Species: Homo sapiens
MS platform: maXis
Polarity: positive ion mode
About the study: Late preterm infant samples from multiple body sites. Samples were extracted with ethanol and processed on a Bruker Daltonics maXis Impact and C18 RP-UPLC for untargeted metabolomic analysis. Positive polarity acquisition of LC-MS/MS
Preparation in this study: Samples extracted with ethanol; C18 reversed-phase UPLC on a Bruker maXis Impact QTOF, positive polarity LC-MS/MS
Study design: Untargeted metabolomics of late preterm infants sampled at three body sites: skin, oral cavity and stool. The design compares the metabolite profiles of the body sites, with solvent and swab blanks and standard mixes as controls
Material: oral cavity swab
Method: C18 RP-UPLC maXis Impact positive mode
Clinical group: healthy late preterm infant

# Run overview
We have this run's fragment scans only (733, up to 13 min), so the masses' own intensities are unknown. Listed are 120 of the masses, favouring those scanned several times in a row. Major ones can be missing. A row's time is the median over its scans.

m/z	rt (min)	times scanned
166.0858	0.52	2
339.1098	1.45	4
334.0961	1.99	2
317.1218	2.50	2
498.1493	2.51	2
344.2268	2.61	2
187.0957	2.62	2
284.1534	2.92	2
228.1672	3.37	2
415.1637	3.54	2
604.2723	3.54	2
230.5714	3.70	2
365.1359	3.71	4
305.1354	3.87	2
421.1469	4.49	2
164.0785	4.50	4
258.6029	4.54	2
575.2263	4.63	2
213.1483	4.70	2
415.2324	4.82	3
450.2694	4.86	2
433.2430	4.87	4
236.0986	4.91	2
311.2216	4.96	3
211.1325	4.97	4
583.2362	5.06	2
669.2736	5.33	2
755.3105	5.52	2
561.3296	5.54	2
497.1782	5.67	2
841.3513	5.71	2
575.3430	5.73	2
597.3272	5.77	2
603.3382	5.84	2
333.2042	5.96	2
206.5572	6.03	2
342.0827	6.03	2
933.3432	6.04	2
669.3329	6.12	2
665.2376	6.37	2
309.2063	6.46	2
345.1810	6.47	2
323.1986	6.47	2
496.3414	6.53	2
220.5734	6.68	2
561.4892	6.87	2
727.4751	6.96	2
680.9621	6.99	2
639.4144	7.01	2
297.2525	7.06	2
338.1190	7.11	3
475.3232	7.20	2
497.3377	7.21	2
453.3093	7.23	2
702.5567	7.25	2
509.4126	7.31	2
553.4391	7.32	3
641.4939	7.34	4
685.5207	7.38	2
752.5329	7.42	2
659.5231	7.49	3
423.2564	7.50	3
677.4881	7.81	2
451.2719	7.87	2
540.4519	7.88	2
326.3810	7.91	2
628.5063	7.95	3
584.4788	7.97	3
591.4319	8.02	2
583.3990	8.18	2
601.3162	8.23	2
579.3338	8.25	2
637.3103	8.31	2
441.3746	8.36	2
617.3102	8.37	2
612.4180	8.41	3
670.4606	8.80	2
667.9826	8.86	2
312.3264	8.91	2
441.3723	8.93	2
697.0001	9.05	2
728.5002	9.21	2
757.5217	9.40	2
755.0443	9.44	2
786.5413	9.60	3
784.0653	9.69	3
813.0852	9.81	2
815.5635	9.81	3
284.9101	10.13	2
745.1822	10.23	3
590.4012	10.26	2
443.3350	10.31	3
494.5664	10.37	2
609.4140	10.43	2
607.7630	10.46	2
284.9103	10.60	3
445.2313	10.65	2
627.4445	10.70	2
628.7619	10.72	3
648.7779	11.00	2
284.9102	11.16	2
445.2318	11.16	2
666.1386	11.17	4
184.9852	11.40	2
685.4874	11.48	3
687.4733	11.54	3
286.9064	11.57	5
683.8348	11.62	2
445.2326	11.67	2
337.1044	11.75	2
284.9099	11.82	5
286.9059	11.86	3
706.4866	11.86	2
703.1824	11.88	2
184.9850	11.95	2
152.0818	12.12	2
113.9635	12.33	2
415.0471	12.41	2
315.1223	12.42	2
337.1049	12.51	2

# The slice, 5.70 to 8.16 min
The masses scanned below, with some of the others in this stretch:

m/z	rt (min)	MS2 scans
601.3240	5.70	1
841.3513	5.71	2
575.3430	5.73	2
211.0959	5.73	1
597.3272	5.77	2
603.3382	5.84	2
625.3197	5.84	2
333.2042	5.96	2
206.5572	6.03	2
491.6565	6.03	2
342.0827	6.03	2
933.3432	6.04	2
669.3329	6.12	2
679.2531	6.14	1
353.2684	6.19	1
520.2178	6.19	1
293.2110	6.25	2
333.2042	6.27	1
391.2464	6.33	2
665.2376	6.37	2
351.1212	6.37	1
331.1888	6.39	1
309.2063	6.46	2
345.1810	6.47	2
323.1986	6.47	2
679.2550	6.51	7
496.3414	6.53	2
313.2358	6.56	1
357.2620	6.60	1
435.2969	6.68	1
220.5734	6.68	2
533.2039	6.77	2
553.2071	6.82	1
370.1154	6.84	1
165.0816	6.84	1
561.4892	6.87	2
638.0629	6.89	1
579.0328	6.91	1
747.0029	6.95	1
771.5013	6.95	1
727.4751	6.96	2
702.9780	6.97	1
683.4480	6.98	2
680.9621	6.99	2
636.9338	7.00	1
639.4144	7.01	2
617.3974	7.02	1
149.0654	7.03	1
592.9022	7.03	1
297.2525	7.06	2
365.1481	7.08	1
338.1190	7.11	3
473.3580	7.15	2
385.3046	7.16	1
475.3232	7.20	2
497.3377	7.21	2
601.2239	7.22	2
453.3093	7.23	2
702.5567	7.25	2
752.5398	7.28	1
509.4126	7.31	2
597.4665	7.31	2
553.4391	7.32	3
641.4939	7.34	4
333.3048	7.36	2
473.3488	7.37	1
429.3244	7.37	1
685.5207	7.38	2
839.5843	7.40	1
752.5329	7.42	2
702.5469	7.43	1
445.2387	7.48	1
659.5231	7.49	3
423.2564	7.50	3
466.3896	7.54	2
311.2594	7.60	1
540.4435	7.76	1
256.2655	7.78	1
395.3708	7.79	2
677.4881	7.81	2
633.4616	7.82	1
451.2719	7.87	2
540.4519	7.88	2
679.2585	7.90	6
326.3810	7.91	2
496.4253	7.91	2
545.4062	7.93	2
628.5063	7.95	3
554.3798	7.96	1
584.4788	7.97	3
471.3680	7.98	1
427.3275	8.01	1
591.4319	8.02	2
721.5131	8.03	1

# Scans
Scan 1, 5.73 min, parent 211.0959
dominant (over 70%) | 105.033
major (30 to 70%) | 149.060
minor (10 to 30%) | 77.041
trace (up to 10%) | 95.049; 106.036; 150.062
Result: [M+H]+ of C11H14O4, probably 2-(2-Hydroxyethoxy)ethyl benzoate, O=C(OCCOCCO)c1ccccc1. Class: Benzene and substituted derivatives.
Candidates for C11H14O4 [M+H]+, with the chance of each:
  2-(2-Hydroxyethoxy)ethyl benzoate, O=C(OCCOCCO)c1ccccc1 (0.75)
  none of these (0.25)
Peak formulas, by exact mass:
  149.060: C9H9O2+ (loss of C2H6O2)
  105.033: C7H5O+ benzoyl
  95.049: C6H7O+ (loss of C5H8O3)
  77.041: C6H5+ phenyl

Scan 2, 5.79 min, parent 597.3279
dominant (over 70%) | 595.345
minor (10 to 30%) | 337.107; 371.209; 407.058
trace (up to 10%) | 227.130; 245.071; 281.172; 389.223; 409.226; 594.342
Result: The ion is C29H50NaO11+. This scan alone may not settle the call. Some main peaks are unassigned, so the spectrum may be mixed.

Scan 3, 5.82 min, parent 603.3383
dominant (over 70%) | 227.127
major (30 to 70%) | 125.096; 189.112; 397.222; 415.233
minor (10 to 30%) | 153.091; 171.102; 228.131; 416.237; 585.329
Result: Ion formula probably C30H51O12+. This ion alone may not settle the call.
Peak formulas, by exact mass:
  585.329: C30H49O11+ (loss of H2O)
  415.233: C21H35O8+ (loss of C9H16O4)
  397.222: C21H33O7+
  227.127: C12H19O4+
  189.112: C9H17O4+
  171.102: C9H15O3+
  153.091: C9H13O2+
  125.096: C8H13O+

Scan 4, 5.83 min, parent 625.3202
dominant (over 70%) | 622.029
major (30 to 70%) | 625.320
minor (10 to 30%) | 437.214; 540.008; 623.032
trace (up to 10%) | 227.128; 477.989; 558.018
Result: Ion formula probably C30H50NaO12+. This scan alone may not settle the call. Some main peaks are unassigned, so the spectrum may be mixed.

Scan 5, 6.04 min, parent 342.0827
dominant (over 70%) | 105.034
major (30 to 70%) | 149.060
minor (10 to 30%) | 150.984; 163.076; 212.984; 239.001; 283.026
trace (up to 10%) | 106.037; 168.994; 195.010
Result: Reads as calcium adduct ion (CaC17H19N2OCl+).

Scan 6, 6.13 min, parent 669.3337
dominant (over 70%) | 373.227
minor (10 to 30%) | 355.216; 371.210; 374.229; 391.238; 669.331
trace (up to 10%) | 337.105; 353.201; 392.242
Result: Candidate ion formulas, none certain: C37H49O11+ 0.09.

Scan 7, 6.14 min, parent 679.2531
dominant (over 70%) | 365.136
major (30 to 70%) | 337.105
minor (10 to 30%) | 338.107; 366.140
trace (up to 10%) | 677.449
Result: Candidate ion formulas, none certain: C40H39O10+ 0.11.

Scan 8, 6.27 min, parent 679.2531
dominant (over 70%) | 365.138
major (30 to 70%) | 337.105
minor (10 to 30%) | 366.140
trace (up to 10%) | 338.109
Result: Ion C38H40NaO10+, likely [2M+Na]+ of C19H20O5; structure open. This ion alone may not settle the call.

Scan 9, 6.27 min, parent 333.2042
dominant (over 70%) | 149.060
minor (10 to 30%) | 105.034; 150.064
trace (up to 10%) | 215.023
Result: Ion C18H30NaO4+, likely [M+Na]+ of C18H30O4; structure open. This ion alone may not settle the call.
Peak formulas, by exact mass:
  149.060: C9H9O2+
  105.034: C7H5O+

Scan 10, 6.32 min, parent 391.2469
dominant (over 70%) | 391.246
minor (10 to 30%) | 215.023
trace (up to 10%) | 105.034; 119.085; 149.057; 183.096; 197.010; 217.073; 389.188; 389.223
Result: Ion formula probably C21H36NaO5+. This ion alone may not settle the call.

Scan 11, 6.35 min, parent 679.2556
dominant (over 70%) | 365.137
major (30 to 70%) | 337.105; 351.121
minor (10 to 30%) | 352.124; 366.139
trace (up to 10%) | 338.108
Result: Ion C38H40NaO10+, likely [2M+Na]+ of C19H20O5; structure open. This ion alone may not settle the call.

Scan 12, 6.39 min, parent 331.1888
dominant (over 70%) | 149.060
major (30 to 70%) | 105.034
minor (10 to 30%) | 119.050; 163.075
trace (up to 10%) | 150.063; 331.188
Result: Tentatively 2-(2-heptoxyethoxy)ethyl benzoate, CCCCCCCOCCOCCOC(=O)c1ccccc1 (C18H28O4, [M+Na]+).
Candidates for C18H28O4 [M+Na]+, with the chance of each:
  2-(2-heptoxyethoxy)ethyl benzoate, CCCCCCCOCCOCCOC(=O)c1ccccc1 (0.58)
  none of these (0.42)
Peak formulas, by exact mass:
  331.188: C18H28NaO4+ (precursor)
  149.060: C9H9O2+ (loss of C9H19NaO2)
  119.050: C8H7O+
  105.034: C7H5O+

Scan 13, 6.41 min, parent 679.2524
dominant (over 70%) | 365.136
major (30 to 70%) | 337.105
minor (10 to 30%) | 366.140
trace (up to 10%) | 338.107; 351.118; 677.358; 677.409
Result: Tentatively 2-(2-benzoyloxyethoxy)ethyl 4-methylbenzoate, Cc1ccc(C(=O)OCCOCCOC(=O)c2ccccc2)cc1 (C19H20O5, [2M+Na]+). This ion alone may not settle the call.

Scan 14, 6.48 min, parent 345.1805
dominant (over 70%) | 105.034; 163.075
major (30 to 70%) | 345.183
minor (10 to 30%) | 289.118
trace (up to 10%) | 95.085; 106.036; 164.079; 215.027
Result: Ion C15H31NaO5P+, likely [M+Na]+ of C15H31O5P; structure open. Class: Organic phosphonic acids and derivatives. This scan alone may not settle the call.
Candidates for C15H31O5P [M+Na]+, with the chance of each:
  butyl 3-dibutoxyphosphorylpropanoate, CCCCOC(=O)CCP(=O)(OCCCC)OCCCC (0.33)
  butyl 2-dibutoxyphosphorylpropanoate, CCCCOC(=O)C(C)P(=O)(OCCCC)OCCCC (0.05)
  none of these (0.62)
Peak formulas, by exact mass:
  345.183: C15H31NaO5P+ (precursor)
  289.118: C11H23NaO5P+ (loss of C4H8)
  163.075: C10H11O2+
  105.034: C7H5O+

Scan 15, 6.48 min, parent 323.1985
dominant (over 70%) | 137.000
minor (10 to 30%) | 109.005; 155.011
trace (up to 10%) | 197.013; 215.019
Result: Appears at about the same time as scan 14, and together they fit one molecule, C15H31O5P, as [M+Na]+ there and [M+H]+ here. [M+H]+ of C15H31O5P, probably butyl 3-dibutoxyphosphorylpropanoate, CCCCOC(=O)CCP(=O)(OCCCC)OCCCC.
Candidates for C15H31O5P [M+H]+, with the chance of each:
  butyl 3-dibutoxyphosphorylpropanoate, CCCCOC(=O)CCP(=O)(OCCCC)OCCCC (0.71)
  none of these (0.29)
Peak formulas, by exact mass:
  155.011: C3H8O5P+ (loss of C12H24)
  137.000: C3H6O4P+ (loss of C12H26O)
  109.005: C2H6O3P+

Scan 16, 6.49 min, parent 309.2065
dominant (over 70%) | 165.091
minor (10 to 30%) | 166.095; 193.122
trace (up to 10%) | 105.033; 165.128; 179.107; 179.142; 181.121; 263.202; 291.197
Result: Comes out with scan 12, and together they fit one molecule, C18H28O4, as [M+Na]+ there and [M+H]+ here. The ion is then C18H29O4+.
Peak formulas, by exact mass:
  291.197: C18H27O3+ (loss of H2O)
  263.202: C17H27O2+ (loss of CH2O2)
  193.122: C12H17O2+ (loss of C6H12O2)
  181.121: C11H17O2+ (loss of C7H12O2)
  179.142: C12H19O+ (loss of C6H10O3)
  179.107: C11H15O2+ (loss of C7H14O2)
  165.128: C11H17O+ (loss of C7H12O3)
  165.091: C10H13O2+ (loss of C8H16O2)
  105.033: C7H5O+

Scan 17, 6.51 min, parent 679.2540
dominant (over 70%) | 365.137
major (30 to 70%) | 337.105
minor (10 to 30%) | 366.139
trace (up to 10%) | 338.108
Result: Ion C38H40NaO10+, likely [2M+Na]+ of C19H20O5; structure open. This ion alone may not settle the call.

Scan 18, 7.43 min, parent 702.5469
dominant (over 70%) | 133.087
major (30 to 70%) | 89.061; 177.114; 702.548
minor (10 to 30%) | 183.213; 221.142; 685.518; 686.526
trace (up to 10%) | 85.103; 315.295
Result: [M+NH4]+ of C35H72O12; a weak lead is CCCCCCCCCCCCCOCCOCCOCCOCCOCCOCCOCCOCCOCCOCCOCCO or something close to it. Class: Organooxygen compounds.
Candidates for C35H72O12 [M+NH4]+, with the chance of each:
  CCCCCCCCCCCCCOCCOCCOCCOCCOCCOCCOCCOCCOCCOCCOCCO (0.41)
  CC(C)CCCCCCCCCCOCCOCCOCCOCCOCCOCCOCCOCCOCCOCCOCCO (0.07)
  none of these (0.52)
Peak formulas, by exact mass:
  685.518: C35H73O12+ (loss of NH3)
  183.213: C13H27+
  177.114: C8H17O4+
  133.087: C6H13O3+
  89.061: C4H9O2+
  85.103: C6H13+

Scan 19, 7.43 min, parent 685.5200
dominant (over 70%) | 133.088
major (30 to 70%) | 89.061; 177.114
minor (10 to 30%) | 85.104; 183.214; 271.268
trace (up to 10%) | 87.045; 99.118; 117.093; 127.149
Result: Appears at about the same time as scan 18, and together they fit one molecule, C35H72O12, as [M+NH4]+ there and [M+H]+ here. Without that clue: Fragments with one fitting formula: 127.149 C9H19+, 99.118 C7H15+, 89.061 C4H9O2+, 87.045 C4H7O2+.

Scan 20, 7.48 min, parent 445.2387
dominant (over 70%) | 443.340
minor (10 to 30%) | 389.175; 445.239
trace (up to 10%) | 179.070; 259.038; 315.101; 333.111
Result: Ion formula probably C20H39NaO7P+. This scan alone may not settle the call. Some main peaks are unassigned, so the spectrum may be mixed.

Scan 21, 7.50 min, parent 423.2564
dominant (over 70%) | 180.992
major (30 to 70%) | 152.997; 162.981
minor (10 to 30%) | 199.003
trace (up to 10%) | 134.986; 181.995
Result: Tentatively dibutyl 2-dibutoxyphosphorylbutanedioate, CCCCOC(=O)CC(C(=O)OCCCC)P(=O)(OCCCC)OCCCC (C20H39O7P, [M+H]+). This scan alone may not settle the call.
Candidates for C20H39O7P [M+H]+, with the chance of each:
  dibutyl 2-dibutoxyphosphorylbutanedioate, CCCCOC(=O)CC(C(=O)OCCCC)P(=O)(OCCCC)OCCCC (0.53)
  none of these (0.47)
Peak formulas, by exact mass:
  180.992: C4H6O6P+
  162.981: C4H4O5P+
  152.997: C3H6O5P+
  134.986: C3H4O4P+

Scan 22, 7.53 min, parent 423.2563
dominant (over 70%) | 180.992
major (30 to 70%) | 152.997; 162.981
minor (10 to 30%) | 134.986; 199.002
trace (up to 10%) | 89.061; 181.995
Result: Ion formula probably C20H40O7P+. This scan alone may not settle the call.
Candidates for C20H39O7P [M+H]+, with the chance of each:
  dibutyl 2-dibutoxyphosphorylbutanedioate, CCCCOC(=O)CC(C(=O)OCCCC)P(=O)(OCCCC)OCCCC (0.33)
  none of these (0.67)
Peak formulas, by exact mass:
  180.992: C4H6O6P+
  162.981: C4H4O5P+
  152.997: C3H6O5P+
  134.986: C3H4O4P+
  89.061: C4H9O2+

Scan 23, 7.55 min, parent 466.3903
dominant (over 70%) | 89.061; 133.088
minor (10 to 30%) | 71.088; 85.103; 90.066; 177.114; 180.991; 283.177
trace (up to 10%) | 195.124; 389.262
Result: Fragments with one fitting formula: 89.061 C4H9O2+, 85.103 C6H13+.

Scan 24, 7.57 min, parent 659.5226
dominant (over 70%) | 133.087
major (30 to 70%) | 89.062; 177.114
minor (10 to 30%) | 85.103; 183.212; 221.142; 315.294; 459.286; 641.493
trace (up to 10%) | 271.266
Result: Fragments with one fitting formula: 89.062 C4H9O2+, 85.103 C6H13+.

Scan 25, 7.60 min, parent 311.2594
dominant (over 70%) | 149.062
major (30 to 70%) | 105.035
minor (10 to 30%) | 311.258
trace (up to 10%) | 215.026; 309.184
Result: Candidate ion formulas, none certain: C19H35O3+ 0.76.

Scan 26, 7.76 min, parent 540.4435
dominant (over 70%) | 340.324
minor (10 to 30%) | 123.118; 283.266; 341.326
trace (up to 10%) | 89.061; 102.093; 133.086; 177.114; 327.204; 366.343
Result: Ion formula probably C28H62NO8+. This scan alone may not settle the call.

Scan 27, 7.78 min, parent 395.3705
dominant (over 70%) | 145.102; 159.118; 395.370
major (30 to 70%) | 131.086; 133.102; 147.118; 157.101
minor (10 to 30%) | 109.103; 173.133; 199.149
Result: Ion formula probably C29H47+.
Candidates, with the chance of each:
  Ikshusterol, CCC(CCC(C)C1CCC2C3C(O)C=C4CC(O)CCC4(C)C3CCC12C)C(C)C as [M+H-2H2O]+ (0.19)
  Stigmast-4-ene-3,6-diol, CCC(CCC(C)C1CCC2C3CC(O)C4=CC(O)CCC4(C)C3CCC12C)C(C)C as [M+H-2H2O]+ (0.04)
  CCC(CCC(C)C1CCC2C3C=CC4=CC=CCC4(C)C3CCC12C)C(C)C as [M+H]+ (0.04)
  none of these (0.73)
Peak formulas, by exact mass:
  395.370: C29H47+ (precursor)
  199.149: C15H19+ (loss of C14H28)
  173.133: C13H17+
  159.118: C12H15+
  157.101: C12H13+
  147.118: C11H15+
  145.102: C11H13+
  133.102: C10H13+
  131.086: C10H11+

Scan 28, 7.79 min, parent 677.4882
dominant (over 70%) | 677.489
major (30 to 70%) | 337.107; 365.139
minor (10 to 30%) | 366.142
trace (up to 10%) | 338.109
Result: Ion formula probably C34H70NaO11+. This ion alone may not settle the call.

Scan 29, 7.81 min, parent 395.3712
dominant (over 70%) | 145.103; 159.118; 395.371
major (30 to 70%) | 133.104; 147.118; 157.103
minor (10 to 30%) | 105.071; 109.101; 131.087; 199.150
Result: Ion C29H47+, likely [M+H-2H2O]+ of C29H50O2; structure open. Class: Steroids and steroid derivatives.
Peak formulas, by exact mass:
  395.371: C29H47+ (precursor)
  199.150: C15H19+ (loss of C14H28)
  159.118: C12H15+
  157.103: C12H13+
  147.118: C11H15+
  145.103: C11H13+
  131.087: C10H11+
  109.101: C8H13+
  105.071: C8H9+

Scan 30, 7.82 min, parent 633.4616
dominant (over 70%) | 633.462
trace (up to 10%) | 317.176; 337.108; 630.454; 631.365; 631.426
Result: Ion formula probably C32H66NaO10+. This ion alone may not settle the call.

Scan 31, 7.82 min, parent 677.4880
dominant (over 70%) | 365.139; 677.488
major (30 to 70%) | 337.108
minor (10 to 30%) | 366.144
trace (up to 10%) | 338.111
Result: Ion formula probably C34H70NaO11+. This ion alone may not settle the call.

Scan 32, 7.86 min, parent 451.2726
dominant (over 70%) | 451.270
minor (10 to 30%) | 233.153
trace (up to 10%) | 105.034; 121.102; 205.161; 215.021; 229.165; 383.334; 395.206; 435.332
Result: Ion formula probably C25H39O7+.
Candidates for C25H38O7 [M+H]+, with the chance of each:
  Laserpitin, CC=C(C)C(=O)OC1CC(C)(O)C(=O)C(OC(=O)C(C)=CC)C2(C)CCC(O)(C(C)C)C12 (0.45)
  none of these (0.55)
Peak formulas, by exact mass:
  451.270: C25H39O7+ (precursor)
  395.206: C21H31O7+ (loss of C4H8)
  233.153: C15H21O2+
  215.021: C8H7O7+
  205.161: C14H21O+
  121.102: C9H13+
  105.034: C7H5O+

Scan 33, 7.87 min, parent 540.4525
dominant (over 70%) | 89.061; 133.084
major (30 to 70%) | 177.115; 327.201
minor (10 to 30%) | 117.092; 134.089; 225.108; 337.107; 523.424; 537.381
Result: Ion formula probably C28H62NO8+. This scan alone may not settle the call.
Peak formulas, by exact mass:
  523.424: C28H59O8+ (loss of NH3)
  327.201: C14H31O8+
  117.092: C6H13O2+

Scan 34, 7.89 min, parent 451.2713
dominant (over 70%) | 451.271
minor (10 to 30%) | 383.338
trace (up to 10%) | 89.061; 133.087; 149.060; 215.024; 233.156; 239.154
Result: Ion formula probably C23H40NaO7+. This ion alone may not settle the call.
Peak formulas, by exact mass:
  451.271: C23H40NaO7+ (precursor)
  233.156: C15H21O2+
  149.060: C9H9O2+
  133.087: C6H13O3+
  89.061: C4H9O2+

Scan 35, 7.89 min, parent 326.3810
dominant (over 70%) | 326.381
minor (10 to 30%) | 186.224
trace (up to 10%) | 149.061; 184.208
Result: [M]+ of C22H48N; a weak lead is Didecyl-dimethylammonium, CCCCCCCCCC[N+](C)(C)CCCCCCCCCC or something close to it. This scan alone may not settle the call.
Peak formulas, by exact mass:
  326.381: C22H48N+ (precursor)
  186.224: C12H28N+ (loss of C10H20)
  184.208: C12H26N+ (loss of C10H22)

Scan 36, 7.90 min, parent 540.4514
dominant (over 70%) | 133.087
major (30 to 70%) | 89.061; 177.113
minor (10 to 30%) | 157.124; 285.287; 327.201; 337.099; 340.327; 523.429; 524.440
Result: [M+NH4]+ of C28H58O8; a weak lead is CCCCCCCCCCCCCCOCCOCCOCCOCCOCCOCCOCCO or something close to it. This scan alone may not settle the call.
Peak formulas, by exact mass:
  327.201: C14H31O8+
  157.124: C9H17O2+

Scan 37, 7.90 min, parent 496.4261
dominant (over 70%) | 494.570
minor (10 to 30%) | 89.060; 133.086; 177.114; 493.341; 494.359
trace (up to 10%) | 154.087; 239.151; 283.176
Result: Ion formula probably C26H58NO7+. This scan alone may not settle the call.

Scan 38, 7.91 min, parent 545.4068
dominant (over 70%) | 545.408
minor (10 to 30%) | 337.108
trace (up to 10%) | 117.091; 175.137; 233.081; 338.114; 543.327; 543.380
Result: Elutes with scan 36, and the two masses fit one molecule, C28H58O8, as [M+NH4]+ there and [M+Na]+ here. The ion is then C28H58NaO8+.

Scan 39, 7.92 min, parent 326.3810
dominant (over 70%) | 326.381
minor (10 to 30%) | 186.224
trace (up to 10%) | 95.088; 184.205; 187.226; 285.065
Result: The ion is C22H48N+. This scan alone may not settle the call.

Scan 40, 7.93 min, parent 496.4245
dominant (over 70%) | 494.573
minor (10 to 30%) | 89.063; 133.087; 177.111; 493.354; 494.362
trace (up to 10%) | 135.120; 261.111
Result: Ion C26H58NO7+, likely [M+NH4]+ of C26H54O7; structure open. Some main peaks are unassigned, so the spectrum may be mixed.

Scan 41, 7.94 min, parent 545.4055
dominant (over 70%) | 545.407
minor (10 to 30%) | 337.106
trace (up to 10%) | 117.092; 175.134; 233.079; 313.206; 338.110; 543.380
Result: Appears at about the same time as scan 36, and together they fit one molecule, C28H58O8, as [M+NH4]+ there and [M+Na]+ here. That would make the ion C28H58NaO8+.

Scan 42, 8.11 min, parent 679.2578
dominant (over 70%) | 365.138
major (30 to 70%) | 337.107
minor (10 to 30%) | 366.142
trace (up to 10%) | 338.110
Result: Candidate ion formulas, none certain: C33H43O15+ 0.24; C40H39O10+ 0.13.

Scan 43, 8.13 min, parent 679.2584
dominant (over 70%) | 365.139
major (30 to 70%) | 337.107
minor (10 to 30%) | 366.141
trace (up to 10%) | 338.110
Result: Candidate ion formulas, none certain: C33H43O15+ 0.33.

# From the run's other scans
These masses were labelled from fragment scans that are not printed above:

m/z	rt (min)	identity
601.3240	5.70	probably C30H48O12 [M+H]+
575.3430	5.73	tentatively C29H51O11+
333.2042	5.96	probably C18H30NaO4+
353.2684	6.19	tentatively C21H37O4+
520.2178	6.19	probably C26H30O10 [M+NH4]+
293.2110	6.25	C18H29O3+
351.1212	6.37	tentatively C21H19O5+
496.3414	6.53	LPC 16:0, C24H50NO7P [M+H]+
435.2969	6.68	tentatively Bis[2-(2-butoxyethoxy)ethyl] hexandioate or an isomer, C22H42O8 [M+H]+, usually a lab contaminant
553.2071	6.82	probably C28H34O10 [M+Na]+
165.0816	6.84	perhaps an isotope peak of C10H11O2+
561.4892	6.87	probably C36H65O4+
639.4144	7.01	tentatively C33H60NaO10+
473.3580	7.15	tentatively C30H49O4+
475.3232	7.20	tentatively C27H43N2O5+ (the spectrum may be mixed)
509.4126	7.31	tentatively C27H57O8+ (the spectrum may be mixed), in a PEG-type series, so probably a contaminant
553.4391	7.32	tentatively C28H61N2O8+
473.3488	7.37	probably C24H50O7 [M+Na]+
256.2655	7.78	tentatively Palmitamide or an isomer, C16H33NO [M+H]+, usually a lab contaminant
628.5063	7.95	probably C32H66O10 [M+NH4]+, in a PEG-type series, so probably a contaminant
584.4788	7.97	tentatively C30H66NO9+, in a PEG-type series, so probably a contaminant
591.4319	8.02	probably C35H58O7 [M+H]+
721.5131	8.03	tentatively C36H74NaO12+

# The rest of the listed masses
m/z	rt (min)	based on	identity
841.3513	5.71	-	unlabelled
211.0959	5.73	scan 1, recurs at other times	likely 2-(2-Hydroxyethoxy)ethyl benzoate, C11H14O4 [M+H]+, usually a lab contaminant (perhaps background, or a peak's tail)
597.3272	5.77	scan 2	probably C29H50NaO11+ (the spectrum may be mixed)
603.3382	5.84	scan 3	tentatively C30H51O12+
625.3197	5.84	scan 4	tentatively C30H50NaO12+ (the spectrum may be mixed)
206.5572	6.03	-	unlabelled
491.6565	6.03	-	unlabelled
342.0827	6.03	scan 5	probably a calcium adduct ion
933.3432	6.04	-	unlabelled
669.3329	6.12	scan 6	unlabelled
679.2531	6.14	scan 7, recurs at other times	unlabelled (perhaps background, or a peak's tail)
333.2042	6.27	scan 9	probably C18H30O4 [M+Na]+
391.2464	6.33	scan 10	tentatively C21H36NaO5+
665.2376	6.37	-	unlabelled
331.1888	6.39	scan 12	tentatively 2-(2-heptoxyethoxy)ethyl benzoate, C18H28O4 [M+Na]+, usually a lab contaminant
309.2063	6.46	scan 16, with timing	probably [M+H]+ of the molecule that gives 331.1888 (tentatively 2-(2-heptoxyethoxy)ethyl benzoate), usually a lab contaminant
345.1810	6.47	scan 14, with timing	probably [M+Na]+ of the molecule that gives 323.1986 (likely butyl 3-dibutoxyphosphorylpropanoate), usually a lab contaminant
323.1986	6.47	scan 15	likely butyl 3-dibutoxyphosphorylpropanoate, C15H31O5P [M+H]+, usually a lab contaminant
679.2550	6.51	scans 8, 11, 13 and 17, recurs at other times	tentatively 2-(2-benzoyloxyethoxy)ethyl 4-methylbenzoate, C19H20O5 [2M+Na]+, usually a lab contaminant (perhaps background, or a peak's tail)
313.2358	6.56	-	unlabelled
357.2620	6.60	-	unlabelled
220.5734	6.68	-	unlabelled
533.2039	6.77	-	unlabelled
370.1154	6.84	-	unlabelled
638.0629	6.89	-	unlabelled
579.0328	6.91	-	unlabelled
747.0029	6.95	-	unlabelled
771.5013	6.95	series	likely an ethoxylated polymer, one of a series 44.026 Da apart in neutral mass
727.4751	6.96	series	likely an ethoxylated polymer, one of a series 44.026 Da apart in neutral mass
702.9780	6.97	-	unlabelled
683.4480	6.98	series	likely an ethoxylated polymer, one of a series 44.026 Da apart in neutral mass
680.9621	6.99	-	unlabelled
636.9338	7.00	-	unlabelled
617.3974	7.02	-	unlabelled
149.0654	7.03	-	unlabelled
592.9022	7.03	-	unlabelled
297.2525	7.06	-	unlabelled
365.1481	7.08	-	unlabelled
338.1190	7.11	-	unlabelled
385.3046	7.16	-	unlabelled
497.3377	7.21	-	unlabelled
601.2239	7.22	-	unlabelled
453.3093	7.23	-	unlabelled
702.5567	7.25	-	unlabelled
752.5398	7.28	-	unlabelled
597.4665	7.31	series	likely an ethoxylated polymer, one of a series 44.026 Da apart in neutral mass
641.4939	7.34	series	likely an ethoxylated polymer, one of a series 44.026 Da apart in neutral mass
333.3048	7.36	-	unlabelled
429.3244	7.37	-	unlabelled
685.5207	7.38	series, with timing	probably [M+H]+ of the molecule that gives 702.5469 (C35H72O12), usually a lab contaminant
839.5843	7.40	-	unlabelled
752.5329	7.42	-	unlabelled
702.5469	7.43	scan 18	tentatively CCCCCCCCCCCCCOCCOCCOCCOCCOCCOCCOCCOCCOCCOCCOCCO or an isomer, C35H72O12 [M+NH4]+, usually a lab contaminant
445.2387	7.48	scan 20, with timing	probably [M+Na]+ of the molecule that gives 423.2564 (tentatively dibutyl 2-dibutoxyphosphorylbutanedioate), usually a lab contaminant
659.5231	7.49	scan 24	unlabelled
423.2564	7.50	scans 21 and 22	tentatively dibutyl 2-dibutoxyphosphorylbutanedioate, C20H39O7P [M+H]+, usually a lab contaminant
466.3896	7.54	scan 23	unlabelled
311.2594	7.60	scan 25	unlabelled
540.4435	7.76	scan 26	tentatively C28H62NO8+
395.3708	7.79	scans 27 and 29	probably C29H50O2 [M+H-2H2O]+
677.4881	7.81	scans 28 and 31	tentatively C34H70NaO11+
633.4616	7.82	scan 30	tentatively C32H66NaO10+
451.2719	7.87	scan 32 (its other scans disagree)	tentatively C25H39O7+
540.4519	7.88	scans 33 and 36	tentatively CCCCCCCCCCCCCCOCCOCCOCCOCCOCCOCCOCCO or an isomer, C28H58O8 [M+NH4]+, usually a lab contaminant
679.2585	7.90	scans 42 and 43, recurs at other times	unlabelled (perhaps background, or a peak's tail)
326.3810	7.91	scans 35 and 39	tentatively Didecyl-dimethylammonium or an isomer, C22H48N [M]+, usually a lab contaminant
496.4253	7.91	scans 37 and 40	probably C26H54O7 [M+NH4]+ (the spectrum may be mixed), in a PEG-type series, so probably a contaminant
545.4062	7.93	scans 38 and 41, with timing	probably [M+Na]+ of the molecule that gives 540.4519 (tentatively CCCCCCCCCCCCCCOCCOCCOCCOCCOCCOCCOCCO or an isomer), usually a lab contaminant
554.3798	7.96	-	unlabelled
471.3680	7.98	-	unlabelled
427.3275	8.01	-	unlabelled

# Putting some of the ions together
- At 6.39 min, 2 masses probably come from one molecule, tentatively 2-(2-heptoxyethoxy)ethyl benzoate (C18H28O4), usually a lab contaminant: 331.1888 [M+Na]+ and 309.2063 [M+H]+.
- At 6.47 min, 2 masses probably come from one molecule, likely butyl 3-dibutoxyphosphorylpropanoate (C15H31O5P), usually a lab contaminant: 323.1986 [M+H]+ and 345.1810 [M+Na]+.
- At 7.43 min, 2 masses probably come from one molecule, tentatively CCCCCCCCCCCCCOCCOCCOCCOCCOCCOCCOCCOCCOCCOCCOCCO or an isomer (C35H72O12), usually a lab contaminant: 702.5469 [M+NH4]+ and 685.5207 [M+H]+.
- At 7.50 min, 2 masses probably come from one molecule, tentatively dibutyl 2-dibutoxyphosphorylbutanedioate (C20H39O7P), usually a lab contaminant: 423.2564 [M+H]+ and 445.2387 [M+Na]+.
- At 7.88 min, 2 masses probably come from one molecule, tentatively CCCCCCCCCCCCCCOCCOCCOCCOCCOCCOCCOCCO or an isomer (C28H58O8), usually a lab contaminant: 540.4519 [M+NH4]+ and 545.4062 [M+Na]+.